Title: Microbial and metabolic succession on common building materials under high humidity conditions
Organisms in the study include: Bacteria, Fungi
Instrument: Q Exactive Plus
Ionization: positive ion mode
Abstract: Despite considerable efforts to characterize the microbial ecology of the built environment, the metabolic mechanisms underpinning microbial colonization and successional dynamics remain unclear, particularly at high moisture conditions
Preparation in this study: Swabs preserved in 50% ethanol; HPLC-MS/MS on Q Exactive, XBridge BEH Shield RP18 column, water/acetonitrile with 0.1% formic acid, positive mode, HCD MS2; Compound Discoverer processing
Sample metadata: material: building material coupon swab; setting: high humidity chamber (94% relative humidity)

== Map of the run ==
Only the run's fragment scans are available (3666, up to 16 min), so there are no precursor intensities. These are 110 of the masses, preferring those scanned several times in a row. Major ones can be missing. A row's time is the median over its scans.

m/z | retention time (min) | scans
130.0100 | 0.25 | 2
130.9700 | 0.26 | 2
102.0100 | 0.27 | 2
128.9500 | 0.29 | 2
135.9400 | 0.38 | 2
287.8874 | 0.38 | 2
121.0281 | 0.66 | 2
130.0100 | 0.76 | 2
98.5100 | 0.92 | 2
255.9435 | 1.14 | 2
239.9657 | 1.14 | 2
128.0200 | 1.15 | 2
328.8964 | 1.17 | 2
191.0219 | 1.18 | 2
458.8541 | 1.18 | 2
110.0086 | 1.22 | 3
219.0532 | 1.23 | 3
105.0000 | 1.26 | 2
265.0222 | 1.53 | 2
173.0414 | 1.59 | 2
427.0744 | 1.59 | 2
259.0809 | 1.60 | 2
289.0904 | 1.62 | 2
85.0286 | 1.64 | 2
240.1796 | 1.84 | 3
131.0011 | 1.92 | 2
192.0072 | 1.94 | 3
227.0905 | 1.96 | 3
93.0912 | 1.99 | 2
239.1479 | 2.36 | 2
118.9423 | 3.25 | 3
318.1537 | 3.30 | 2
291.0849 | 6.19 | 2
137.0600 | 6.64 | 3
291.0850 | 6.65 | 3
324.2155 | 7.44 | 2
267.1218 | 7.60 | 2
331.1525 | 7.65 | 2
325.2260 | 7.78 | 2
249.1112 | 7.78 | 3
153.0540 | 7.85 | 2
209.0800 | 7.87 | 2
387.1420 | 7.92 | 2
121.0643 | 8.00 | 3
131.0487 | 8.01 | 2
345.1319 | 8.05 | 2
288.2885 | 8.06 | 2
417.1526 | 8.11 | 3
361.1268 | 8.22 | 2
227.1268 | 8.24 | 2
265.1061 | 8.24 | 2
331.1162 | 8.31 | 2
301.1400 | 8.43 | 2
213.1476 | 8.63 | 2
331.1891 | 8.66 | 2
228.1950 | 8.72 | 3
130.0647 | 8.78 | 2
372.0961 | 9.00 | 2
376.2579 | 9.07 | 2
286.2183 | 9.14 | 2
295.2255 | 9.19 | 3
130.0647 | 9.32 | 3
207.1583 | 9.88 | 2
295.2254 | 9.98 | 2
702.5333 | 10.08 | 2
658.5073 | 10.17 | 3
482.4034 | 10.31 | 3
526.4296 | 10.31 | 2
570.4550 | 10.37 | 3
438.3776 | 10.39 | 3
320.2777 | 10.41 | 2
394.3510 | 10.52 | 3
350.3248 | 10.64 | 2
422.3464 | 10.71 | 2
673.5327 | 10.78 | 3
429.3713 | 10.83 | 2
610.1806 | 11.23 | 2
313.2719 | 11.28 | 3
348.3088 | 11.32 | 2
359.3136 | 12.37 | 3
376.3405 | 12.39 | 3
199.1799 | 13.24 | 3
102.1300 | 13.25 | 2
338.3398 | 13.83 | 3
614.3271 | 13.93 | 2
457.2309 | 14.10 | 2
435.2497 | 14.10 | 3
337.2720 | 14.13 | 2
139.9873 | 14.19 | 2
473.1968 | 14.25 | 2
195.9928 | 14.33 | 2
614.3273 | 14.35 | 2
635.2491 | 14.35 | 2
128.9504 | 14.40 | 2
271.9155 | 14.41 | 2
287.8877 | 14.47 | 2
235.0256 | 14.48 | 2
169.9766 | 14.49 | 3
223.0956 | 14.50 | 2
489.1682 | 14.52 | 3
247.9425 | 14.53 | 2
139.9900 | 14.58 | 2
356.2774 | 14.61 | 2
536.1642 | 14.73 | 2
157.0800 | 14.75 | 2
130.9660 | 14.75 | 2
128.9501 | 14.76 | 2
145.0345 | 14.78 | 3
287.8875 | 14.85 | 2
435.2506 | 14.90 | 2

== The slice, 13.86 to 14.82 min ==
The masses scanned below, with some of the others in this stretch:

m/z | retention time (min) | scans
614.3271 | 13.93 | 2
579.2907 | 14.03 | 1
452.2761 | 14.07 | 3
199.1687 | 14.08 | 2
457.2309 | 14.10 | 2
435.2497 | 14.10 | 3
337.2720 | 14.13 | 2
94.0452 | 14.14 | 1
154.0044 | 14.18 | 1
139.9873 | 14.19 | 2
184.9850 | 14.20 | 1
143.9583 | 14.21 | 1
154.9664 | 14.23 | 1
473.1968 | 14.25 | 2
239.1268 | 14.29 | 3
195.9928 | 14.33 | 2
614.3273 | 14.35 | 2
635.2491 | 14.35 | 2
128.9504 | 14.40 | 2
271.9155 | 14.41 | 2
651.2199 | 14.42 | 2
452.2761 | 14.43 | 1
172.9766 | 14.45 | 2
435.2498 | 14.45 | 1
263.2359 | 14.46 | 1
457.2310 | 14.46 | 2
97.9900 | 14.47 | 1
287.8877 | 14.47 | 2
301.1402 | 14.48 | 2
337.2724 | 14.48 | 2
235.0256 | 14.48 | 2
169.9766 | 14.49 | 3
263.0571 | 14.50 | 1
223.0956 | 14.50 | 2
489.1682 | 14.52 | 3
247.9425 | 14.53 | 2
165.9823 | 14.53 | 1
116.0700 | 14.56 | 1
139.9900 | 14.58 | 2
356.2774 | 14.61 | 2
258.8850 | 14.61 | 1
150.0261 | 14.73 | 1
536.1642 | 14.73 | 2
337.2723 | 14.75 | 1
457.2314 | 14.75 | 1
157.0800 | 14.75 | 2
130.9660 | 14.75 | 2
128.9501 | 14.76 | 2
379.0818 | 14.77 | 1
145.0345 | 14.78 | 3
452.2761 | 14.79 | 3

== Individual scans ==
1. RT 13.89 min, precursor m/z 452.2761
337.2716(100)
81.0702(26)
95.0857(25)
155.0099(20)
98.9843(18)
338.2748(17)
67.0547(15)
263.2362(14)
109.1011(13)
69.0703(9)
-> Ion formula C21H43NO7P+; adduct and structure open. Confidence 0.99. Likely class: Glycerophospholipids.
Peaks: 263.2362 C18H31O+ | 155.0099 C3H8O5P+ | 109.1011 C8H13+ | 98.9843 H4O4P+ | 95.0857 C7H11+ | 81.0702 C6H9+ | 69.0703 C5H9+ | 67.0547 C5H7+

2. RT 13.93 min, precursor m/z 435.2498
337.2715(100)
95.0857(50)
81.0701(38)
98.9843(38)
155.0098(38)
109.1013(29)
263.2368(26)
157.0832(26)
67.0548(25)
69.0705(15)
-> Likely formula C21H39O7P ([M+H]+, ion C21H40O7P+). Confidence 0.93. Likely class: Glycerophospholipids.
Peaks: 337.2715 C21H37O3+ (H3PO4 lost) | 263.2368 C18H31O+ | 155.0098 C3H8O5P+ | 109.1013 C8H13+ | 98.9843 H4O4P+ | 95.0857 C7H11+ | 81.0701 C6H9+ | 69.0705 C5H9+ | 67.0548 C5H7+

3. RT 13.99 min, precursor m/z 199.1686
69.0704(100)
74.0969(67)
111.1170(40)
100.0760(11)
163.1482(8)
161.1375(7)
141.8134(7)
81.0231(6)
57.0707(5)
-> Likely formula C12H22O2 ([M+H]+, ion C12H23O2+). Confidence 0.95.
Peaks: 163.1482 C12H19+ (2 H2O lost) | 111.1170 C8H15+ (C4H8O2 lost) | 69.0704 C5H9+ | 57.0707 C4H9+

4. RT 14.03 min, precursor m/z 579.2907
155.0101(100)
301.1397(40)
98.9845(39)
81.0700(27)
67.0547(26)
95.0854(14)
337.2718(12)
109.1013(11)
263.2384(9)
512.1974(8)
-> Ion formula probably C27H48O11P+. Confidence 0.81.
Peaks: 337.2718 C21H37O3+ | 301.1397 C11H26O7P+ | 155.0101 C3H8O5P+ | 109.1013 C8H13+ | 98.9845 H4O4P+ | 95.0854 C7H11+ | 81.0700 C6H9+ | 67.0547 C5H7+

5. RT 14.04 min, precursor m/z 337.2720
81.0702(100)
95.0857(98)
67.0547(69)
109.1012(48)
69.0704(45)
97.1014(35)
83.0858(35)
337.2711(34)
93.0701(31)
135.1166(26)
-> Lipid MG 18:2 (C21H38O4, [M+H-H2O]+); chains and positions are not fixed. Confidence 0.91.
Peaks: 337.2711 C21H37O3+ (precursor) | 135.1166 C10H15+ | 109.1012 C8H13+ | 97.1014 C7H13+ | 95.0857 C7H11+ | 93.0701 C7H9+ | 83.0858 C6H11+ | 81.0702 C6H9+ | 69.0704 C5H9+ | 67.0547 C5H7+

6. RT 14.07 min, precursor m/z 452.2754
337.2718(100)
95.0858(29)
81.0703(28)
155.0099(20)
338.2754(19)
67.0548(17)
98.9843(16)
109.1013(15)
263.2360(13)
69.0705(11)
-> Ion formula C21H43NO7P+; adduct and structure open. Confidence 0.99. Likely class: Glycerophospholipids.
Peaks: 263.2360 C18H31O+ | 155.0099 C3H8O5P+ | 109.1013 C8H13+ | 98.9843 H4O4P+ | 95.0858 C7H11+ | 81.0703 C6H9+ | 69.0705 C5H9+ | 67.0548 C5H7+

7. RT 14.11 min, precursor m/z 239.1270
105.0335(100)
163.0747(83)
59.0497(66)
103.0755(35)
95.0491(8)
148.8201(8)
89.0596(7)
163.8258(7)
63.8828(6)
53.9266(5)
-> Likely formula C13H18O4 ([M+H]+, ion C13H19O4+). Confidence 0.98.
Peaks: 163.0747 C10H11O2+ (C3H8O2 lost) | 105.0335 C7H5O+ | 103.0755 C5H11O2+ | 95.0491 C6H7O+ | 89.0596 C4H9O2+ | 59.0497 C3H7O+
Structure candidates for C13H18O4 [M+H]+, most likely first: 2-[2-(2-methoxyethoxy)ethoxy]-1-phenylethanone, COCCOCCOCC(=O)c1ccccc1, p=0.14 | 1-(2-hydroxypropoxy)propan-2-yl benzoate, CC(O)COCC(C)OC(=O)c1ccccc1, p=0.09 | other, p=0.77

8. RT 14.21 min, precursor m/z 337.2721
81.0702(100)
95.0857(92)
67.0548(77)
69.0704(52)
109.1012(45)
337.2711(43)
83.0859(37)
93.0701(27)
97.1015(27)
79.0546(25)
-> Lipid MG 18:2 (C21H38O4, [M+H-H2O]+); chains and positions are not fixed. Confidence 0.91.
Peaks: 337.2711 C21H37O3+ (precursor) | 109.1012 C8H13+ | 97.1015 C7H13+ | 95.0857 C7H11+ | 93.0701 C7H9+ | 83.0859 C6H11+ | 81.0702 C6H9+ | 79.0546 C6H7+ | 69.0704 C5H9+ | 67.0548 C5H7+

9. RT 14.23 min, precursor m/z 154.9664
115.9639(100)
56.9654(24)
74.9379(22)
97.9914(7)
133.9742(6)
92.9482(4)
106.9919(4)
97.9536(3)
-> Reads as inorganic or metal-containing ion. Confidence 0.80.

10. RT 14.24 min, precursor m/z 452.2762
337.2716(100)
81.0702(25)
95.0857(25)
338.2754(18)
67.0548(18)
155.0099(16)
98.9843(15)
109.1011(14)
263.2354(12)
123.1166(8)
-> Ion formula C21H43NO7P+; adduct and structure open. Confidence 0.99. Likely class: Glycerophospholipids.
Peaks: 263.2354 C18H31O+ | 155.0099 C3H8O5P+ | 123.1166 C9H15+ | 109.1011 C8H13+ | 98.9843 H4O4P+ | 95.0857 C7H11+ | 81.0702 C6H9+ | 67.0548 C5H7+

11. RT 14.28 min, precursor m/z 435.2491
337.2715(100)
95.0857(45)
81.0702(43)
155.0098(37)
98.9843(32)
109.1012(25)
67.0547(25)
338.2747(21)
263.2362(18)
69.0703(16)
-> Likely formula C21H39O7P ([M+H]+, ion C21H40O7P+). Confidence 0.94. Likely class: Glycerophospholipids.
Peaks: 337.2715 C21H37O3+ (H3PO4 lost) | 263.2362 C18H31O+ | 155.0098 C3H8O5P+ | 109.1012 C8H13+ | 98.9843 H4O4P+ | 95.0857 C7H11+ | 81.0702 C6H9+ | 69.0703 C5H9+ | 67.0547 C5H7+

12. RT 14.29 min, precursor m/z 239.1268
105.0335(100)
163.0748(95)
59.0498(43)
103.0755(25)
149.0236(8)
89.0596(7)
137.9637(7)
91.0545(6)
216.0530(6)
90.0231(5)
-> Likely formula C13H18O4 ([M+H]+, ion C13H19O4+). Confidence 0.98.
Peaks: 163.0748 C10H11O2+ (C3H8O2 lost) | 105.0335 C7H5O+ | 103.0755 C5H11O2+ | 91.0545 C7H7+ | 89.0596 C4H9O2+ | 59.0498 C3H7O+
Structure candidates for C13H18O4 [M+H]+, most likely first: 2-[2-(2-methoxyethoxy)ethoxy]-1-phenylethanone, COCCOCCOCC(=O)c1ccccc1, p=0.14 | 1-(2-hydroxypropoxy)propan-2-yl benzoate, CC(O)COCC(C)OC(=O)c1ccccc1, p=0.09 | other, p=0.77

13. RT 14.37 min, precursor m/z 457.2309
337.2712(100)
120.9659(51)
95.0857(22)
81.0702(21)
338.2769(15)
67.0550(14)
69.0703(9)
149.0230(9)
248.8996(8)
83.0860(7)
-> Likely the lipid LPA 18:2 (C21H39O7P, [M+Na]+). Confidence 0.89.
Peaks: 337.2712 C19H38NaO3+ | 149.0230 C8H5O3+ | 95.0857 C7H11+ | 83.0860 C6H11+ | 81.0702 C6H9+ | 69.0703 C5H9+ | 67.0550 C5H7+

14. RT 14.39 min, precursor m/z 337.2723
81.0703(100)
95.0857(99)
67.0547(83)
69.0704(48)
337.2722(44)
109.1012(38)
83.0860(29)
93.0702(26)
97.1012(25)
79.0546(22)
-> Lipid MG 18:2 (C21H38O4, [M+H-H2O]+); chains and positions are not fixed. Confidence 0.91.
Peaks: 337.2722 C21H37O3+ (precursor) | 109.1012 C8H13+ | 97.1012 C7H13+ | 95.0857 C7H11+ | 93.0702 C7H9+ | 83.0860 C6H11+ | 81.0703 C6H9+ | 79.0546 C6H7+ | 69.0704 C5H9+ | 67.0547 C5H7+

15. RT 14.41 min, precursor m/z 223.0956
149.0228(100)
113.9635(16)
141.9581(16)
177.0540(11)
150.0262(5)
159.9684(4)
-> [M+H]+ of C12H14O4: Diethyl phthalate, CCOC(=O)c1ccccc1C(=O)OCC. Confidence 0.95. Likely class: Benzene and substituted derivatives.
Peaks: 177.0540 C10H9O3+ (C2H6O lost) | 149.0228 C8H5O3+ (C4H10O lost)
Structure candidates for C12H14O4 [M+H]+, most likely first: Diethyl phthalate, CCOC(=O)c1ccccc1C(=O)OCC, p=0.95 | other, p=0.05

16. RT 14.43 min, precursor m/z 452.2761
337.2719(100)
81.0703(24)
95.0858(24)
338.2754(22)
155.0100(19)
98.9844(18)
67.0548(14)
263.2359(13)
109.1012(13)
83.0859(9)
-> Ion formula C21H43NO7P+; adduct and structure open. Confidence 0.99. Likely class: Glycerophospholipids.
Peaks: 263.2359 C18H31O+ | 155.0100 C3H8O5P+ | 109.1012 C8H13+ | 98.9844 H4O4P+ | 95.0858 C7H11+ | 83.0859 C6H11+ | 81.0703 C6H9+ | 67.0548 C5H7+

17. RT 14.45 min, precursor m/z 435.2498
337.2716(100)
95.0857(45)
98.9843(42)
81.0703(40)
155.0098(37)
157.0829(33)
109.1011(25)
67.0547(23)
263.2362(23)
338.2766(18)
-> Comes out with scan 13, and the two masses fit one molecule, C21H39O7P, as [M+Na]+ there and [M+H]+ here. The ion is then C21H40O7P+.
Peaks: 337.2716 C21H37O3+ (H3PO4 lost) | 263.2362 C18H31O+ | 155.0098 C3H8O5P+ | 109.1011 C8H13+ | 98.9843 H4O4P+ | 95.0857 C7H11+ | 81.0703 C6H9+ | 67.0547 C5H7+

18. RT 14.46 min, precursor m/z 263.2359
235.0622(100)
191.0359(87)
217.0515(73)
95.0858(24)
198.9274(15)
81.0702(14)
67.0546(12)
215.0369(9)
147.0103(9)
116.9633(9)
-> Ion formula probably C18H31O+. Some main peaks are unassigned, so the spectrum may be mixed.

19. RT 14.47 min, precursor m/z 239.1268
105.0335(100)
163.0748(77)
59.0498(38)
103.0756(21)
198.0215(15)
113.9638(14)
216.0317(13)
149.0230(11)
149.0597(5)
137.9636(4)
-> Likely formula C13H18O4 ([M+H]+, ion C13H19O4+). Confidence 0.96.
Peaks: 163.0748 C10H11O2+ (C3H8O2 lost) | 149.0597 C9H9O2+ (C4H10O2 lost) | 105.0335 C7H5O+ | 103.0756 C5H11O2+ | 59.0498 C3H7O+
Structure candidates for C13H18O4 [M+H]+, most likely first: 2-[2-(2-methoxyethoxy)ethoxy]-1-phenylethanone, COCCOCCOCC(=O)c1ccccc1, p=0.14 | 1-(2-hydroxypropoxy)propan-2-yl benzoate, CC(O)COCC(C)OC(=O)c1ccccc1, p=0.09 | other, p=0.77

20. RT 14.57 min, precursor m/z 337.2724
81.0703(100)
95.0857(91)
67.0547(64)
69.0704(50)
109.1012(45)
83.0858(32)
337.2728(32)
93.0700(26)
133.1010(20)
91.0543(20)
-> Lipid MG 18:2 (C21H38O4, [M+H-H2O]+); chains and positions are not fixed. Confidence 0.90.
Peaks: 337.2728 C21H37O3+ (precursor) | 133.1010 C10H13+ | 109.1012 C8H13+ | 95.0857 C7H11+ | 93.0700 C7H9+ | 91.0543 C7H7+ | 83.0858 C6H11+ | 81.0703 C6H9+ | 69.0704 C5H9+ | 67.0547 C5H7+

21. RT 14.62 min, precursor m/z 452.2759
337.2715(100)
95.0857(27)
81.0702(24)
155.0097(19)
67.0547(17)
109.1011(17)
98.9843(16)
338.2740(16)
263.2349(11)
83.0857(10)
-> Ion formula C21H43NO7P+; adduct and structure open. Confidence 0.99. Likely class: Glycerophospholipids.
Peaks: 263.2349 C18H31O+ | 155.0097 C3H8O5P+ | 109.1011 C8H13+ | 98.9843 H4O4P+ | 95.0857 C7H11+ | 83.0857 C6H11+ | 81.0702 C6H9+ | 67.0547 C5H7+

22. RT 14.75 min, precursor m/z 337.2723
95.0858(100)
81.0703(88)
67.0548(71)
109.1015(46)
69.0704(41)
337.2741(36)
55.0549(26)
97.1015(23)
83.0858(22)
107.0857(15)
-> Lipid MG 18:2 (C21H38O4, [M+H-H2O]+); chains and positions are not fixed. Confidence 0.90.
Peaks: 337.2741 C21H37O3+ (precursor) | 109.1015 C8H13+ | 107.0857 C8H11+ | 97.1015 C7H13+ | 95.0858 C7H11+ | 83.0858 C6H11+ | 81.0703 C6H9+ | 69.0704 C5H9+ | 67.0548 C5H7+ | 55.0549 C4H7+

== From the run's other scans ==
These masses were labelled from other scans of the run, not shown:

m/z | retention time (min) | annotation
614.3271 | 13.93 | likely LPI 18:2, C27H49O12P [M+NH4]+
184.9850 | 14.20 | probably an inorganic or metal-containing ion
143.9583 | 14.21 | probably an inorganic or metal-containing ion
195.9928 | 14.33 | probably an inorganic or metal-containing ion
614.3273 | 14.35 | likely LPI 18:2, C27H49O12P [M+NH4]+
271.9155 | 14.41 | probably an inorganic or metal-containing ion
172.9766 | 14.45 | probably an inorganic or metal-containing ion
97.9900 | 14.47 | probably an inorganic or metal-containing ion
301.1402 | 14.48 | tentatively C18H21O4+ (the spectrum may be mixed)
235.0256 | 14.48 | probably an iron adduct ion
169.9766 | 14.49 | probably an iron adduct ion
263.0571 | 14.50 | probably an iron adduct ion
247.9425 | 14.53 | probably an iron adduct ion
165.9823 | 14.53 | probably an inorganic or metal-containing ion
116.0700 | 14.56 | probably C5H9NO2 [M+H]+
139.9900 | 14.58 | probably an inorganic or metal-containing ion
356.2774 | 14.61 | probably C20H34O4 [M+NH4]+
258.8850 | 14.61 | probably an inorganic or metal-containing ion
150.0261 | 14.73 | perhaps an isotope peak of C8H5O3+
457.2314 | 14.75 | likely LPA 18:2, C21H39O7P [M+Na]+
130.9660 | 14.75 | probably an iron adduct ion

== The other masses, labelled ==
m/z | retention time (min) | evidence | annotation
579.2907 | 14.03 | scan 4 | tentatively C27H48O11P+
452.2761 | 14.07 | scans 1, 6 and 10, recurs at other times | C21H43NO7P+ (perhaps background, or a peak's tail)
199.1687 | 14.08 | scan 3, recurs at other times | probably C12H22O2 [M+H]+ (perhaps background, or a peak's tail)
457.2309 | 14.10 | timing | probably [M+Na]+ of the molecule that gives 435.2497 (C21H39O7P)
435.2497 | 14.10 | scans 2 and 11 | probably C21H39O7P [M+H]+
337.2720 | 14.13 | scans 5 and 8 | MG 18:2, C21H38O4 [M+H-H2O]+
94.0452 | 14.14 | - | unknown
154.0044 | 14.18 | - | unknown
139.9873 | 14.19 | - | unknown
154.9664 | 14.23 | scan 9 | probably an inorganic or metal-containing ion
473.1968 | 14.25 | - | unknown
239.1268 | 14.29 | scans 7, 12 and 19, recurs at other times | probably C13H18O4 [M+H]+ (perhaps background, or a peak's tail)
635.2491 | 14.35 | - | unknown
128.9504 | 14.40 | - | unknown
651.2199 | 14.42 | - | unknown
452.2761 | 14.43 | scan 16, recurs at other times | C21H43NO7P+ (perhaps background, or a peak's tail)
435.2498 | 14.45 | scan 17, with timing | probably [M+H]+ of the molecule that gives 457.2310 (likely LPA 18:2)
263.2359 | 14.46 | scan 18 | tentatively C18H31O+ (the spectrum may be mixed)
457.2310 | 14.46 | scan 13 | likely LPA 18:2, C21H39O7P [M+Na]+
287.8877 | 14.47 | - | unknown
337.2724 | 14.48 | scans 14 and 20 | MG 18:2, C21H38O4 [M+H-H2O]+
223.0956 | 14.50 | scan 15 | Diethyl phthalate, C12H14O4 [M+H]+, usually a lab contaminant
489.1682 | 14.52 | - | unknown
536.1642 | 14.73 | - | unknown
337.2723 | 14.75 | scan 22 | MG 18:2, C21H38O4 [M+H-H2O]+
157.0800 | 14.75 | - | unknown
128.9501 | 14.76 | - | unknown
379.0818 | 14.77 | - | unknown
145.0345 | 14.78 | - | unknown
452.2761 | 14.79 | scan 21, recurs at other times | C21H43NO7P+ (perhaps background, or a peak's tail)

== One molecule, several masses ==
- At 14.10 min, 2 masses probably come from one molecule, C21H39O7P: 435.2497 [M+H]+ and 457.2309 [M+Na]+.
- At 14.46 min, 2 masses probably come from one molecule, likely LPA 18:2 (C21H39O7P): 457.2310 [M+Na]+ and 435.2498 [M+H]+.